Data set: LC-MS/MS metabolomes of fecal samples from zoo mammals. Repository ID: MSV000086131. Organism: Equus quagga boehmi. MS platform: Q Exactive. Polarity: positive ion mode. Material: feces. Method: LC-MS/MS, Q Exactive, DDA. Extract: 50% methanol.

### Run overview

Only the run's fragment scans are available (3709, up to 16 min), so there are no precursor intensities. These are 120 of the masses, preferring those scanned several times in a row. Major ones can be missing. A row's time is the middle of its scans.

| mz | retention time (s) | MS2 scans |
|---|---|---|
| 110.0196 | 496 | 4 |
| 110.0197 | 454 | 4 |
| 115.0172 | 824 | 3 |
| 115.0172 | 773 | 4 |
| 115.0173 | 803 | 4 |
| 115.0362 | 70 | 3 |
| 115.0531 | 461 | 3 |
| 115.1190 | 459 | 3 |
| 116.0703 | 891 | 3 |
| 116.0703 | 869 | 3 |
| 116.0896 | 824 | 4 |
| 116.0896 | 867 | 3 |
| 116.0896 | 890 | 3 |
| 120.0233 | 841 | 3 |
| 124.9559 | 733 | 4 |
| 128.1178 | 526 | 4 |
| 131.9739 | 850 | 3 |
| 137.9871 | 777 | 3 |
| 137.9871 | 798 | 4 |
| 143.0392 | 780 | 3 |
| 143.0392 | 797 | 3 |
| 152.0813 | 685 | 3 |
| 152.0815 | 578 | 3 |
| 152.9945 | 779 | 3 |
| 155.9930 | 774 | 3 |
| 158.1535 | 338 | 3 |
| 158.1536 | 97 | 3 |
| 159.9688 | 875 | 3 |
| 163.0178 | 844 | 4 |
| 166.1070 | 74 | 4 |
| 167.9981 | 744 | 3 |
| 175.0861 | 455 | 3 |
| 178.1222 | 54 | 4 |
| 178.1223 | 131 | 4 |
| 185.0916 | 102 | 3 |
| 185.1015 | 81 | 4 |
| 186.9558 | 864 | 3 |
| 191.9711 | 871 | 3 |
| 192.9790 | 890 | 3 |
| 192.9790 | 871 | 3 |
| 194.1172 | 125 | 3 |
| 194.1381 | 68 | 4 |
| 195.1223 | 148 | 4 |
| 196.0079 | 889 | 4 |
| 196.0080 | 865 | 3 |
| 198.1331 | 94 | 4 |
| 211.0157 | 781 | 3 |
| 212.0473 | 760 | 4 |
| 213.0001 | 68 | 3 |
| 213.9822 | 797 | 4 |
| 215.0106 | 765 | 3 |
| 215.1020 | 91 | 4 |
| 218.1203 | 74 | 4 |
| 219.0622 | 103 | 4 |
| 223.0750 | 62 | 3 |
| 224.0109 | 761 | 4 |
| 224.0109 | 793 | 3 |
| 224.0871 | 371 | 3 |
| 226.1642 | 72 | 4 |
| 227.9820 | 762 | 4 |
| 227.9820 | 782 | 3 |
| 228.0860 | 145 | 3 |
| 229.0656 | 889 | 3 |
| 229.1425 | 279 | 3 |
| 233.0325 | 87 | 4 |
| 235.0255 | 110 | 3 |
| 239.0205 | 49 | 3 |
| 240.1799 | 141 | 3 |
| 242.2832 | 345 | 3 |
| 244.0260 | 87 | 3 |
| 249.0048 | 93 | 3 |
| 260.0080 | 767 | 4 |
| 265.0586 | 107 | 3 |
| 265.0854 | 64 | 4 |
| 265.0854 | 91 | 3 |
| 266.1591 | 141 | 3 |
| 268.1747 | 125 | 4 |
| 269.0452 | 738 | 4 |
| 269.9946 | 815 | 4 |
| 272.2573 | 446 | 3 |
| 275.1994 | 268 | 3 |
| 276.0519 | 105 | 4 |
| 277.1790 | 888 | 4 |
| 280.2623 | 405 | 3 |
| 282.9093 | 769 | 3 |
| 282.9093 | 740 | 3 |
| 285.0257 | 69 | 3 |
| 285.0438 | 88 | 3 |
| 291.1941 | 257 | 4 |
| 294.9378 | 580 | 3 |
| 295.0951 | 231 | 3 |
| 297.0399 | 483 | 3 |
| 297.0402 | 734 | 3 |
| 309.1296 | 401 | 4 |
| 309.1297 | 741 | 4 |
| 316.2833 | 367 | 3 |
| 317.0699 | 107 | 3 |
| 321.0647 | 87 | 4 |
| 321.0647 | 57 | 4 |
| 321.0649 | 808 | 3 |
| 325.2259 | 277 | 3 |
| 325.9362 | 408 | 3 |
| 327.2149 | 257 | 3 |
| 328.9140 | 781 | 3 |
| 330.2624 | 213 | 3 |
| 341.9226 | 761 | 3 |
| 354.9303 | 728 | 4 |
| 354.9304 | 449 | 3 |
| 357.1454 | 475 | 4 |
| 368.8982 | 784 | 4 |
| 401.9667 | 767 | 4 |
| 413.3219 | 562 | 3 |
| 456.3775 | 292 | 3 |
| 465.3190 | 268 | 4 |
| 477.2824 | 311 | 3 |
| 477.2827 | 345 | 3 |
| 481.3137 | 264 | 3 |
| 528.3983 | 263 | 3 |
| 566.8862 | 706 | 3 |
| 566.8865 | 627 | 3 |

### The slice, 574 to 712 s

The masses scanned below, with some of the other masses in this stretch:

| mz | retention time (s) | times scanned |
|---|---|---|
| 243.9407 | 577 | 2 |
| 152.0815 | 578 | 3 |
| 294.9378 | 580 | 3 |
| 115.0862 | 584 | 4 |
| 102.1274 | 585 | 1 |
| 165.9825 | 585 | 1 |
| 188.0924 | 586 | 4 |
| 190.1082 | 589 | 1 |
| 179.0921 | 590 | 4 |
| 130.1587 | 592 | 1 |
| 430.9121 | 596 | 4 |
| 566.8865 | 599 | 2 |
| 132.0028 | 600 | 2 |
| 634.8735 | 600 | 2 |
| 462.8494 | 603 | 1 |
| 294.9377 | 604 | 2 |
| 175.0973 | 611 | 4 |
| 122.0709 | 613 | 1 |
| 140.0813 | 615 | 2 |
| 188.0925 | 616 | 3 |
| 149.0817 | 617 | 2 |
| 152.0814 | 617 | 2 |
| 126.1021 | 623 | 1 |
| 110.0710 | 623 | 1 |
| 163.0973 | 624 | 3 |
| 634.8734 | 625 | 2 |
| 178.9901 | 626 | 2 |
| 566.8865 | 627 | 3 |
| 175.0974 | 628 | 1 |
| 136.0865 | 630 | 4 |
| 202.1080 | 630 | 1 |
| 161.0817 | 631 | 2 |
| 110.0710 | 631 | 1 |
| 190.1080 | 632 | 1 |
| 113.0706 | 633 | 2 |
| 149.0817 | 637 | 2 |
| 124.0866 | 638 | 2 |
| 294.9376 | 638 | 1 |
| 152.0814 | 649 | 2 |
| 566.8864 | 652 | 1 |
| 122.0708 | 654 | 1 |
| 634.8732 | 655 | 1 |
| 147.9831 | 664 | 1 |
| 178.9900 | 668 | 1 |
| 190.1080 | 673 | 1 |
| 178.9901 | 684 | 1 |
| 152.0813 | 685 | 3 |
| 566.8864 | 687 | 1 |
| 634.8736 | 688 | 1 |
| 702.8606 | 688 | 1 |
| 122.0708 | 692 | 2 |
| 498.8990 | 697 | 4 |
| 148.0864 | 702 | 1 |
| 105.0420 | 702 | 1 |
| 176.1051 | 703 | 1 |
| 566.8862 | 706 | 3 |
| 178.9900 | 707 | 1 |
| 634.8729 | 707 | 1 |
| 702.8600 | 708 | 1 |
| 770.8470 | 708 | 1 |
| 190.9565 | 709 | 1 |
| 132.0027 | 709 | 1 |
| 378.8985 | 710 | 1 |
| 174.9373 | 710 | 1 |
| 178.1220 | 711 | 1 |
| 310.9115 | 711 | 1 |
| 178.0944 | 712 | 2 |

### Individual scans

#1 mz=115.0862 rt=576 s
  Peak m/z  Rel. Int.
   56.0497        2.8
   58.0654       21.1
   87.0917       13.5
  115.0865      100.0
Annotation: [M+H]+ of C5H10N2O; best candidate, uncertain: 1,3-Dimethyl-2-imidazolidinone, CN1CCN(C)C1=O. (p = 0.68).
Chance of each structure for C5H10N2O [M+H]+: 1,3-Dimethyl-2-imidazolidinone, CN1CCN(C)C1=O: 68% | 1-methylpiperazin-2-one, CN1CCNCC1=O: 7% | something else: 25%
Fragment ions: m/z 56.0497 C3H6N+ loss of C2H5NO | m/z 58.0654 C3H8N+ loss of C2H3NO | m/z 87.0917 C4H11N2+ loss of CO | m/z 115.0865 precursor

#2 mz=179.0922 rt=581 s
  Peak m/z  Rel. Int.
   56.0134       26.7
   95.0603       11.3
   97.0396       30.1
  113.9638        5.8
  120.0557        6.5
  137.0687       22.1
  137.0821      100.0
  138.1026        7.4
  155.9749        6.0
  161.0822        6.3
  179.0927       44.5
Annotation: Ion formula probably C8H11N4O+. (p = 0.80).
Fragment ions: m/z 56.0134 C2H2NO+ | m/z 95.0603 C5H7N2+ loss of C3H4N2O | m/z 97.0396 C4H5N2O+ loss of C4H6N2 | m/z 120.0557 C6H6N3+ loss of C2H5NO | m/z 137.0821 C6H9N4+ loss of C2H2O | m/z 161.0822 C8H9N4+ loss of H2O | m/z 179.0927 precursor

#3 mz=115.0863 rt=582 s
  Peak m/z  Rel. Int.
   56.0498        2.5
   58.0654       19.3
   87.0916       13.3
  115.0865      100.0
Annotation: [M+H]+ of C5H10N2O; best candidate, uncertain: 1,3-Dimethyl-2-imidazolidinone, CN1CCN(C)C1=O. (p = 0.68).
Chance of each structure for C5H10N2O [M+H]+: 1,3-Dimethyl-2-imidazolidinone, CN1CCN(C)C1=O: 68% | 1-methylpiperazin-2-one, CN1CCNCC1=O: 7% | something else: 25%
Fragment ions: m/z 56.0498 C3H6N+ loss of C2H5NO | m/z 58.0654 C3H8N+ loss of C2H3NO | m/z 87.0916 C4H11N2+ loss of CO | m/z 115.0865 precursor

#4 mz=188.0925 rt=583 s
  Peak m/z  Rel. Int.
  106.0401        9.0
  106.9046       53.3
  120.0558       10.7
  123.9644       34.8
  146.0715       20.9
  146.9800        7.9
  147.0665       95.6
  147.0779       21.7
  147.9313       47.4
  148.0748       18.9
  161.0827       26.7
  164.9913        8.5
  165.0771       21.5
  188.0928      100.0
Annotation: Ion formula probably C9H10N5+. This spectrum alone may not be enough to confirm it.

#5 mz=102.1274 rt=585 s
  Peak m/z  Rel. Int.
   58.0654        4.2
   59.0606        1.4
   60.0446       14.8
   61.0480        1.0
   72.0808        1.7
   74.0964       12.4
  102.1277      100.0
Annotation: Composition C6H16N+; not identified further. (p = 0.99). Likely class: Organonitrogen compounds.
Fragment ions: m/z 58.0654 C3H8N+ loss of C3H8 | m/z 72.0808 C4H10N+ loss of C2H6 | m/z 74.0964 C4H12N+ loss of C2H4 | m/z 102.1277 precursor

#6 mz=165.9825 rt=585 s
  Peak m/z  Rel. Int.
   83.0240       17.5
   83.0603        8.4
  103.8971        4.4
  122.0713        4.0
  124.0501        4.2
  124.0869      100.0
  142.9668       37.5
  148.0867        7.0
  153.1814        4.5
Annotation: No confident formula. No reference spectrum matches.

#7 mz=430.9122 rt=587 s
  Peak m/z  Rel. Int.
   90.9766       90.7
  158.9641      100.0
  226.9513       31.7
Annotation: Reads as salt cluster ion. (p = 0.84)

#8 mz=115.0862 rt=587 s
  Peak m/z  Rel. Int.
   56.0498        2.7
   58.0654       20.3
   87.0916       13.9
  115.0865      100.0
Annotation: [M+H]+ of C5H10N2O; best candidate, uncertain: 1,3-Dimethyl-2-imidazolidinone, CN1CCN(C)C1=O. (p = 0.68).
Chance of each structure for C5H10N2O [M+H]+: 1,3-Dimethyl-2-imidazolidinone, CN1CCN(C)C1=O: 68% | 1-methylpiperazin-2-one, CN1CCNCC1=O: 7% | something else: 25%
Fragment ions: m/z 56.0498 C3H6N+ loss of C2H5NO | m/z 58.0654 C3H8N+ loss of C2H3NO | m/z 87.0916 C4H11N2+ loss of CO | m/z 115.0865 precursor

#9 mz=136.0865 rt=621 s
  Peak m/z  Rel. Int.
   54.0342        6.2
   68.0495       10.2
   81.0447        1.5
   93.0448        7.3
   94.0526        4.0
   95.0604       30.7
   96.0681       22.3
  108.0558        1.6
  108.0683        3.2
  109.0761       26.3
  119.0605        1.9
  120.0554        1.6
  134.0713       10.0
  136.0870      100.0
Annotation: Composition C7H10N3+; not identified further. (p = 1.00).
Fragment ions: m/z 54.0342 C3H4N+ loss of C4H6N2 | m/z 68.0495 C4H6N+ loss of C3H4N2 | m/z 81.0447 C4H5N2+ loss of C3H5N | m/z 93.0448 C5H5N2+ loss of C2H5N | m/z 94.0526 C5H6N2+• | m/z 95.0604 C5H7N2+ loss of C2H3N | m/z 108.0558 C5H6N3+ loss of C2H4 | m/z 108.0683 C6H8N2+• | m/z 109.0761 C6H9N2+ loss of HCN | m/z 119.0605 C7H7N2+ loss of NH3 | m/z 120.0554 C6H6N3+ loss of CH4 | m/z 136.0870 precursor

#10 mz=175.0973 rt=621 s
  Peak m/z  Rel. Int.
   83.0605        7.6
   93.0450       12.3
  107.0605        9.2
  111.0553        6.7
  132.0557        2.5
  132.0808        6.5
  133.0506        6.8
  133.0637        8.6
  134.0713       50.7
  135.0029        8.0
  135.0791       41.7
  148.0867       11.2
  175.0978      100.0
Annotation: Composition C9H11N4+; not identified further. (p = 1.00).
Fragment ions: m/z 83.0605 C4H7N2+ loss of C5H4N2 | m/z 93.0450 C5H5N2+ loss of C4H6N2 | m/z 107.0605 C6H7N2+ loss of C3H4N2 | m/z 132.0557 C7H6N3+ loss of C2H5N | m/z 133.0506 C6H5N4+ loss of C3H6 | m/z 133.0637 C7H7N3+• | m/z 134.0713 C7H8N3+ loss of C2H3N | m/z 135.0791 C7H9N3+• | m/z 148.0867 C8H10N3+ loss of HCN | m/z 175.0978 precursor

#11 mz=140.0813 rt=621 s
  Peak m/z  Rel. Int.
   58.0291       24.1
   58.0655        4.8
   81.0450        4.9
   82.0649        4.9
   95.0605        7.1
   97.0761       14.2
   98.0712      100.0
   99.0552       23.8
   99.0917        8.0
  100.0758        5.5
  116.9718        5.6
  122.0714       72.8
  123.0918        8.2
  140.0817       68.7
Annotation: Composition C6H10N3O+; not identified further. (p = 0.99).
Fragment ions: m/z 58.0291 C2H4NO+ loss of C4H6N2 | m/z 58.0655 C3H8N+ loss of C3H2N2O | m/z 81.0450 C4H5N2+ loss of C2H5NO | m/z 82.0649 C5H8N+ loss of CH2N2O | m/z 95.0605 C5H7N2+ loss of CH3NO | m/z 97.0761 C5H9N2+ loss of HNCO | m/z 98.0712 C4H8N3+ loss of C2H2O | m/z 99.0552 C4H7N2O+ loss of C2H3N | m/z 122.0714 C6H8N3+ loss of H2O | m/z 140.0817 precursor

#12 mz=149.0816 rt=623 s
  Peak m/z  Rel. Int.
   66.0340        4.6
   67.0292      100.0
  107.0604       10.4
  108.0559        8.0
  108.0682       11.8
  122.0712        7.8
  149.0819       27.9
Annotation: Composition C7H9N4+; not identified further. (p = 1.00).
Fragment ions: m/z 66.0340 C4H4N+ loss of C3H5N3 | m/z 67.0292 C3H3N2+ loss of C4H6N2 | m/z 107.0604 C6H7N2+ loss of CH2N2 | m/z 108.0559 C5H6N3+ loss of C2H3N | m/z 108.0682 C6H8N2+• | m/z 122.0712 C6H8N3+ loss of HCN | m/z 149.0819 precursor

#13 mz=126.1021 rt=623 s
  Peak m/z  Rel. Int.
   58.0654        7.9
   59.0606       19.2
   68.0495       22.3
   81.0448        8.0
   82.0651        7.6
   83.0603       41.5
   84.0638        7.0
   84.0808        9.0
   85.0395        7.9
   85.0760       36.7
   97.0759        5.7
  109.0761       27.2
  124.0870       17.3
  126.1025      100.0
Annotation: Composition C6H12N3+; not identified further. (p = 1.00).
Fragment ions: m/z 58.0654 C3H8N+ loss of C3H4N2 | m/z 59.0606 C2H7N2+ loss of C4H5N | m/z 68.0495 C4H6N+ loss of C2H6N2 | m/z 81.0448 C4H5N2+ loss of C2H7N | m/z 82.0651 C5H8N+ loss of CH4N2 | m/z 83.0603 C4H7N2+ loss of C2H5N | m/z 84.0808 C5H10N+ loss of CH2N2 | m/z 85.0760 C4H9N2+ loss of C2H3N | m/z 97.0759 C5H9N2+ loss of CH3N | m/z 109.0761 C6H9N2+ loss of NH3 | m/z 126.1025 precursor

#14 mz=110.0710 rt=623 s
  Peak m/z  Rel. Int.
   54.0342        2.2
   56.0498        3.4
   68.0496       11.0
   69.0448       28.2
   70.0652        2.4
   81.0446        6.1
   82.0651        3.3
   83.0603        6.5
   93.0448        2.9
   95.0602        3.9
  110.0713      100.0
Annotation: Composition C5H8N3+; not identified further. (p = 1.00).
Fragment ions: m/z 54.0342 C3H4N+ loss of C2H4N2 | m/z 56.0498 C3H6N+ loss of C2H2N2 | m/z 68.0496 C4H6N+ loss of CH2N2 | m/z 69.0448 C3H5N2+ loss of C2H3N | m/z 70.0652 C4H8N+ loss of CN2 | m/z 81.0446 C4H5N2+ loss of CH3N | m/z 83.0603 C4H7N2+ loss of HCN | m/z 93.0448 C5H5N2+ loss of NH3 | m/z 110.0713 precursor

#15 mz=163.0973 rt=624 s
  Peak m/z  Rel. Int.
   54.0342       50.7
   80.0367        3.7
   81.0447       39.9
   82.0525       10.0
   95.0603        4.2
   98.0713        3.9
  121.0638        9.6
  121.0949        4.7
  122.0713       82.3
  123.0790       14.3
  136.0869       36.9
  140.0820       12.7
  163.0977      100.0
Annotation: Composition C8H11N4+; not identified further. (p = 1.00).
Fragment ions: m/z 54.0342 C3H4N+ | m/z 81.0447 C4H5N2+ loss of C4H6N2 | m/z 95.0603 C5H7N2+ loss of C3H4N2 | m/z 98.0713 C4H8N3+ loss of C4H3N | m/z 121.0638 C6H7N3+• | m/z 122.0713 C6H8N3+ loss of C2H3N | m/z 123.0790 C6H9N3+• | m/z 136.0869 C7H10N3+ loss of HCN | m/z 163.0977 precursor

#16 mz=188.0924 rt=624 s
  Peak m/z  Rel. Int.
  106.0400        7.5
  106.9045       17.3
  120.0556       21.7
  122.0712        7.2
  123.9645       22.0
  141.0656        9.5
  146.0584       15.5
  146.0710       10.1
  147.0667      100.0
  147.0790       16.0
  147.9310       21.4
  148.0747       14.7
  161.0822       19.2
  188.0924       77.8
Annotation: Composition C9H10N5+; not identified further. (p = 0.99).
Fragment ions: m/z 106.0400 C5H4N3+ loss of C4H6N2 | m/z 120.0556 C6H6N3+ loss of C3H4N2 | m/z 122.0712 C6H8N3+ loss of C3H2N2 | m/z 146.0584 C7H6N4+• | m/z 146.0710 C8H8N3+ loss of CH2N2 | m/z 147.0667 C7H7N4+ loss of C2H3N | m/z 147.0790 C8H9N3+• | m/z 148.0747 C7H8N4+• | m/z 161.0822 C8H9N4+ loss of HCN | m/z 188.0924 precursor

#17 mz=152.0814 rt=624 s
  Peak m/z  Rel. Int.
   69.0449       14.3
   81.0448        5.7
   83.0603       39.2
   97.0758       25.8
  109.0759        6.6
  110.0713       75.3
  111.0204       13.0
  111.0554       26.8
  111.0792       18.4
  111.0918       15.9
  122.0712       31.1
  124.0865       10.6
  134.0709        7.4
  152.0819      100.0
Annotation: Composition C7H10N3O+; not identified further. (p = 0.94).
Fragment ions: m/z 69.0449 C3H5N2+ loss of C4H5NO | m/z 81.0448 C4H5N2+ loss of C3H5NO | m/z 83.0603 C4H7N2+ loss of C3H3NO | m/z 97.0758 C5H9N2+ loss of C2HNO | m/z 109.0759 C6H9N2+ loss of HNCO | m/z 110.0713 C5H8N3+ loss of C2H2O | m/z 111.0554 C5H7N2O+ loss of C2H3N | m/z 122.0712 C6H8N3+ loss of CH2O | m/z 124.0865 C6H10N3+ loss of CO | m/z 134.0709 C7H8N3+ loss of H2O | m/z 152.0819 precursor

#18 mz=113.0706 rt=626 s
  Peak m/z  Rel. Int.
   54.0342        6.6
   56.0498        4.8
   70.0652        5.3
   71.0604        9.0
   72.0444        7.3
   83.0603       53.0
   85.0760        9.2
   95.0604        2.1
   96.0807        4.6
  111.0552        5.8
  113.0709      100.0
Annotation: Composition C5H9N2O+; not identified further. (p = 1.00).
Fragment ions: m/z 54.0342 C3H4N+ loss of C2H5NO | m/z 56.0498 C3H6N+ loss of C2H3NO | m/z 70.0652 C4H8N+ loss of HNCO | m/z 71.0604 C3H7N2+ loss of C2H2O | m/z 72.0444 C3H6NO+ loss of C2H3N | m/z 83.0603 C4H7N2+ loss of CH2O | m/z 85.0760 C4H9N2+ loss of CO | m/z 95.0604 C5H7N2+ loss of H2O | m/z 113.0709 precursor

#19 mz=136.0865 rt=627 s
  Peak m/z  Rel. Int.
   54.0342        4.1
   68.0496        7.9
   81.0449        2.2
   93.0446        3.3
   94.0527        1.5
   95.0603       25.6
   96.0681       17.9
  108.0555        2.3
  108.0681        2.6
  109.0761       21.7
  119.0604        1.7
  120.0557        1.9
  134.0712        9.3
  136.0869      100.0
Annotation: Composition C7H10N3+; not identified further. (p = 1.00).
Fragment ions: m/z 54.0342 C3H4N+ loss of C4H6N2 | m/z 68.0496 C4H6N+ loss of C3H4N2 | m/z 81.0449 C4H5N2+ loss of C3H5N | m/z 93.0446 C5H5N2+ loss of C2H5N | m/z 95.0603 C5H7N2+ loss of C2H3N | m/z 108.0555 C5H6N3+ loss of C2H4 | m/z 108.0681 C6H8N2+• | m/z 109.0761 C6H9N2+ loss of HCN | m/z 119.0604 C7H7N2+ loss of NH3 | m/z 120.0557 C6H6N3+ loss of CH4 | m/z 136.0869 precursor

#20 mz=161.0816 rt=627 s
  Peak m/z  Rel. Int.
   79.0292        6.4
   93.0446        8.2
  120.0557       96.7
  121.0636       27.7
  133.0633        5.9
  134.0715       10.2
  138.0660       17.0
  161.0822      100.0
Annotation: Composition C8H9N4+; not identified further. (p = 1.00).
Fragment ions: m/z 79.0292 C4H3N2+ loss of C4H6N2 | m/z 93.0446 C5H5N2+ loss of C3H4N2 | m/z 120.0557 C6H6N3+ loss of C2H3N | m/z 121.0636 C6H7N3+• | m/z 134.0715 C7H8N3+ loss of HCN | m/z 161.0822 precursor

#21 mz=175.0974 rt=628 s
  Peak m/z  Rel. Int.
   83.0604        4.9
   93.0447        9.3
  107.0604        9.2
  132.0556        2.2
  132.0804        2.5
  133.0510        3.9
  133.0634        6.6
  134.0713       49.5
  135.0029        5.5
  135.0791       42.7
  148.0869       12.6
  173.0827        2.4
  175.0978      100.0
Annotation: Composition C9H11N4+; not identified further. (p = 1.00).
Fragment ions: m/z 83.0604 C4H7N2+ loss of C5H4N2 | m/z 93.0447 C5H5N2+ loss of C4H6N2 | m/z 107.0604 C6H7N2+ loss of C3H4N2 | m/z 132.0556 C7H6N3+ loss of C2H5N | m/z 133.0510 C6H5N4+ loss of C3H6 | m/z 133.0634 C7H7N3+• | m/z 134.0713 C7H8N3+ loss of C2H3N | m/z 135.0791 C7H9N3+• | m/z 148.0869 C8H10N3+ loss of HCN | m/z 175.0978 precursor

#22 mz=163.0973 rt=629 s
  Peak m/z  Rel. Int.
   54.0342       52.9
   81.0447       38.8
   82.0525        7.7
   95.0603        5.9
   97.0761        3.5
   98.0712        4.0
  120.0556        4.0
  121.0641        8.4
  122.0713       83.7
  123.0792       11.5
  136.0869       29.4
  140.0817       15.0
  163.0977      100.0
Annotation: Composition C8H11N4+; not identified further. (p = 1.00).
Fragment ions: m/z 54.0342 C3H4N+ | m/z 81.0447 C4H5N2+ loss of C4H6N2 | m/z 95.0603 C5H7N2+ loss of C3H4N2 | m/z 97.0761 C5H9N2+ loss of C3H2N2 | m/z 98.0712 C4H8N3+ loss of C4H3N | m/z 120.0556 C6H6N3+ loss of C2H5N | m/z 121.0641 C6H7N3+• | m/z 122.0713 C6H8N3+ loss of C2H3N | m/z 123.0792 C6H9N3+• | m/z 136.0869 C7H10N3+ loss of HCN | m/z 163.0977 precursor

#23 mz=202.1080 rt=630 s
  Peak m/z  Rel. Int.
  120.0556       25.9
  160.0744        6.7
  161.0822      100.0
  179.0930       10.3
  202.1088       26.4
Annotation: Composition C10H12N5+; not identified further. (p = 0.99).
Fragment ions: m/z 120.0556 C6H6N3+ loss of C4H6N2 | m/z 161.0822 C8H9N4+ loss of C2H3N | m/z 202.1088 precursor

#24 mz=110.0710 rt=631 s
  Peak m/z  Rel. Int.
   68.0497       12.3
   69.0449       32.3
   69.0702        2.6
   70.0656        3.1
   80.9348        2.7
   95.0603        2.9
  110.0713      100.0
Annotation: Composition C5H8N3+; not identified further. (p = 1.00).
Fragment ions: m/z 68.0497 C4H6N+ loss of CH2N2 | m/z 69.0449 C3H5N2+ loss of C2H3N | m/z 70.0656 C4H8N+ loss of CN2 | m/z 110.0713 precursor

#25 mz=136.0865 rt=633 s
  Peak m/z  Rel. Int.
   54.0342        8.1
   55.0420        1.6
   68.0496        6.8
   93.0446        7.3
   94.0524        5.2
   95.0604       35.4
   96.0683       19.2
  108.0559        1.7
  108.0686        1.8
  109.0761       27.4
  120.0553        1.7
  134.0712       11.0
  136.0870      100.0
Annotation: Composition C7H10N3+; not identified further. (p = 1.00).
Fragment ions: m/z 54.0342 C3H4N+ loss of C4H6N2 | m/z 68.0496 C4H6N+ loss of C3H4N2 | m/z 93.0446 C5H5N2+ loss of C2H5N | m/z 94.0524 C5H6N2+• | m/z 95.0604 C5H7N2+ loss of C2H3N | m/z 108.0559 C5H6N3+ loss of C2H4 | m/z 109.0761 C6H9N2+ loss of HCN | m/z 120.0553 C6H6N3+ loss of CH4 | m/z 136.0870 precursor

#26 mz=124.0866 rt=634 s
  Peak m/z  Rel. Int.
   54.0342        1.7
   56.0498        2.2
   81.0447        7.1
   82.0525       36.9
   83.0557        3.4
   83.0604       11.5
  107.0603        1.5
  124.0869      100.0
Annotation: Composition C6H10N3+; not identified further. (p = 1.00).
Fragment ions: m/z 54.0342 C3H4N+ loss of C3H6N2 | m/z 56.0498 C3H6N+ loss of C3H4N2 | m/z 81.0447 C4H5N2+ loss of C2H5N | m/z 83.0604 C4H7N2+ loss of C2H3N | m/z 107.0603 C6H7N2+ loss of NH3 | m/z 124.0869 precursor

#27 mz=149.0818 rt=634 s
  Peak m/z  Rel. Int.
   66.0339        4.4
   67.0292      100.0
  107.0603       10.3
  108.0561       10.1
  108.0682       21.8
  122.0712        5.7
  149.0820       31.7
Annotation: Composition C7H9N4+; not identified further. (p = 1.00).
Fragment ions: m/z 66.0339 C4H4N+ loss of C3H5N3 | m/z 67.0292 C3H3N2+ loss of C4H6N2 | m/z 107.0603 C6H7N2+ loss of CH2N2 | m/z 108.0561 C5H6N3+ loss of C2H3N | m/z 108.0682 C6H8N2+• | m/z 122.0712 C6H8N3+ loss of HCN | m/z 149.0820 precursor

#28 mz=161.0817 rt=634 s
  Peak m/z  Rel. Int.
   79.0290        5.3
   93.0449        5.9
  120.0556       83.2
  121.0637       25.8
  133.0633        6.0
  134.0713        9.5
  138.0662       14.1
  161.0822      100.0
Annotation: Composition C8H9N4+; not identified further. (p = 1.00).
Fragment ions: m/z 79.0290 C4H3N2+ loss of C4H6N2 | m/z 93.0449 C5H5N2+ loss of C3H4N2 | m/z 120.0556 C6H6N3+ loss of C2H3N | m/z 121.0637 C6H7N3+• | m/z 134.0713 C7H8N3+ loss of HCN | m/z 161.0822 precursor

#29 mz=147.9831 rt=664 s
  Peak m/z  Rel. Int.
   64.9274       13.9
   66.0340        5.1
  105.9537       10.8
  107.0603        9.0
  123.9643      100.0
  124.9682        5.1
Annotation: Reads as inorganic or metal-containing ion. (p = 0.80)

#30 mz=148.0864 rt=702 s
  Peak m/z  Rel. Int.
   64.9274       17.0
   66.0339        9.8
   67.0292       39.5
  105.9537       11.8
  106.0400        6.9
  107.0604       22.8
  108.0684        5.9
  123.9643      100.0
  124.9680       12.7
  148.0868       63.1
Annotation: Ion formula probably C8H10N3+. Some main peaks are unassigned, so the spectrum may be mixed.

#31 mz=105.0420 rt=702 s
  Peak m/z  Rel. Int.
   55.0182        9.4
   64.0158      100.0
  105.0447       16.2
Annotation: Ion formula probably C4H6N2Na+. (p = 0.90).
Fragment ions: m/z 64.0158 C2H3NNa+ loss of C2H3N

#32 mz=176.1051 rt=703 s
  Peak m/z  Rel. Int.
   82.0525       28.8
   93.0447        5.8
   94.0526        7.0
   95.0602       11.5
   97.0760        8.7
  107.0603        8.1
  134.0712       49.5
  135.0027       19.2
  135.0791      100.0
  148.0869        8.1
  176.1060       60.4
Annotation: Fragments with one fitting formula: 148.0869 C8H10N3+, 134.0712 C7H8N3+, 107.0603 C6H7N2+, 97.0760 C5H9N2+. No confident formula. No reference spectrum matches.

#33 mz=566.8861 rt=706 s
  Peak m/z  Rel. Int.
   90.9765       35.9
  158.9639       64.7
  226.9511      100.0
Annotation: Reads as salt cluster ion. (p = 0.80)

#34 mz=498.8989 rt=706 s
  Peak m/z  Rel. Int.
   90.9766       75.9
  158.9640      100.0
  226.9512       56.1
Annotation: Reads as salt cluster ion. (p = 0.96)

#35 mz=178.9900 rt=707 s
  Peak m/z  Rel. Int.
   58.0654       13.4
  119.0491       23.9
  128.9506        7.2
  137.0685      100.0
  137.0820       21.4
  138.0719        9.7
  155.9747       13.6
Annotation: No confident formula. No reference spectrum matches.

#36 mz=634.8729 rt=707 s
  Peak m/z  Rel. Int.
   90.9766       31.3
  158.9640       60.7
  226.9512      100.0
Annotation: Reads as salt cluster ion. (p = 0.80)

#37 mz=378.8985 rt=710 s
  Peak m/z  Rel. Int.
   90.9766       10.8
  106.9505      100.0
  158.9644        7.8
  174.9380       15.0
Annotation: Reads as inorganic or metal-containing ion. (p = 0.80)

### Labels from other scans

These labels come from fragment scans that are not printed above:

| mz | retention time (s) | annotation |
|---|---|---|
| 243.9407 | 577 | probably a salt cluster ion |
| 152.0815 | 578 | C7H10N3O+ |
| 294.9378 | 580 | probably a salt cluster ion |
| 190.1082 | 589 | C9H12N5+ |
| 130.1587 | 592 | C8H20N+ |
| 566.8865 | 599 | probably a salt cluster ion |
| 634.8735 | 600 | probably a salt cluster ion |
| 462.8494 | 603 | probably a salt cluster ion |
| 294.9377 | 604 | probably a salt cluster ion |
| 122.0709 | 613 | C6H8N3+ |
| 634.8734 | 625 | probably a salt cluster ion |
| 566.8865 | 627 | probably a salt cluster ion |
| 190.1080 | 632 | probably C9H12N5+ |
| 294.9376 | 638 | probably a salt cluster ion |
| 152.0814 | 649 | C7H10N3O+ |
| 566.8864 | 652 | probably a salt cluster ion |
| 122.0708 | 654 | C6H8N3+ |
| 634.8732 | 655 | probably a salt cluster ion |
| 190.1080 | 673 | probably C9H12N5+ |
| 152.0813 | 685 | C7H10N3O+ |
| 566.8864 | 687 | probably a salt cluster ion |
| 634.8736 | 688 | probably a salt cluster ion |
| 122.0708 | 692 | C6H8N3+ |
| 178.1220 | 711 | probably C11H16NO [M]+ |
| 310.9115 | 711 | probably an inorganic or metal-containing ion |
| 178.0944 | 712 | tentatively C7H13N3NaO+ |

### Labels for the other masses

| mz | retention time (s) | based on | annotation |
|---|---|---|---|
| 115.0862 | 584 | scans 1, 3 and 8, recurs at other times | tentatively 1,3-Dimethyl-2-imidazolidinone, C5H10N2O [M+H]+ (perhaps background, or a peak's tail) |
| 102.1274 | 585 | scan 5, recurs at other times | C6H16N+ (perhaps background, or a peak's tail) |
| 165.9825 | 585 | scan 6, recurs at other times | unlabelled (perhaps background, or a peak's tail) |
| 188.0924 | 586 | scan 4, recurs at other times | tentatively C9H10N5+ (perhaps background, or a peak's tail) |
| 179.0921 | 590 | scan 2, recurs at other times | tentatively C8H11N4O+ (perhaps background, or a peak's tail) |
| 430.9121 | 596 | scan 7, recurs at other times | probably a salt cluster ion (perhaps background, or a peak's tail) |
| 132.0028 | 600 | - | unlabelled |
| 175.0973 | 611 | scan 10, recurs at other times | C9H11N4+ (perhaps background, or a peak's tail) |
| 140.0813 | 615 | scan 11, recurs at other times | C6H10N3O+ (perhaps background, or a peak's tail) |
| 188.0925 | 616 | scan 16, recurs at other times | C9H10N5+ (perhaps background, or a peak's tail) |
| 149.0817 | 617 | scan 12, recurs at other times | C7H9N4+ (perhaps background, or a peak's tail) |
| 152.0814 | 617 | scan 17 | C7H10N3O+ |
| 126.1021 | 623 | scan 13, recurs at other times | C6H12N3+ (perhaps background, or a peak's tail) |
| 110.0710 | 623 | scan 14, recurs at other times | C5H8N3+ (perhaps background, or a peak's tail) |
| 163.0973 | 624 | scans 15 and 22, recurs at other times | C8H11N4+ (perhaps background, or a peak's tail) |
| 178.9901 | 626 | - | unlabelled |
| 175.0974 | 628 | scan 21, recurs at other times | C9H11N4+ (perhaps background, or a peak's tail) |
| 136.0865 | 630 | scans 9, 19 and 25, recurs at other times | C7H10N3+ (perhaps background, or a peak's tail) |
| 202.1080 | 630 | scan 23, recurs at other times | C10H12N5+ (perhaps background, or a peak's tail) |
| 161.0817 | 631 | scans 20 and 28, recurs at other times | C8H9N4+ (perhaps background, or a peak's tail) |
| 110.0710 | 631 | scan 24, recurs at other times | C5H8N3+ (perhaps background, or a peak's tail) |
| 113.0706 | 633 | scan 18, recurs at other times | C5H9N2O+ (perhaps background, or a peak's tail) |
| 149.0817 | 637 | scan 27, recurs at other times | C7H9N4+ (perhaps background, or a peak's tail) |
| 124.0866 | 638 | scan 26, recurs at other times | C6H10N3+ (perhaps background, or a peak's tail) |
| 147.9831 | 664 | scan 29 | probably an inorganic or metal-containing ion |
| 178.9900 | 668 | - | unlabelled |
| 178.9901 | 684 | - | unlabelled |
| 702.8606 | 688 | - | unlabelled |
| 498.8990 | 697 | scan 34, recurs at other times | probably a salt cluster ion (perhaps background, or a peak's tail) |
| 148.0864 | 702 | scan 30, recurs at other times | tentatively C8H10N3+ (the spectrum may be mixed) (perhaps background, or a peak's tail) |
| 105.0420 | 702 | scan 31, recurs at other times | tentatively C4H6N2Na+ (perhaps background, or a peak's tail) |
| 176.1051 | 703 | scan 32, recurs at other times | unlabelled (perhaps background, or a peak's tail) |
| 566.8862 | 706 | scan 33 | probably a salt cluster ion |
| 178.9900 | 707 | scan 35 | unlabelled |
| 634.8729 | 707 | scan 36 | probably a salt cluster ion |
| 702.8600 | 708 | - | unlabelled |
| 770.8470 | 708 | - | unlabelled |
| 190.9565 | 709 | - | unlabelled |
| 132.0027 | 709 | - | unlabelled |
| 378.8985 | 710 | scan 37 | probably an inorganic or metal-containing ion |
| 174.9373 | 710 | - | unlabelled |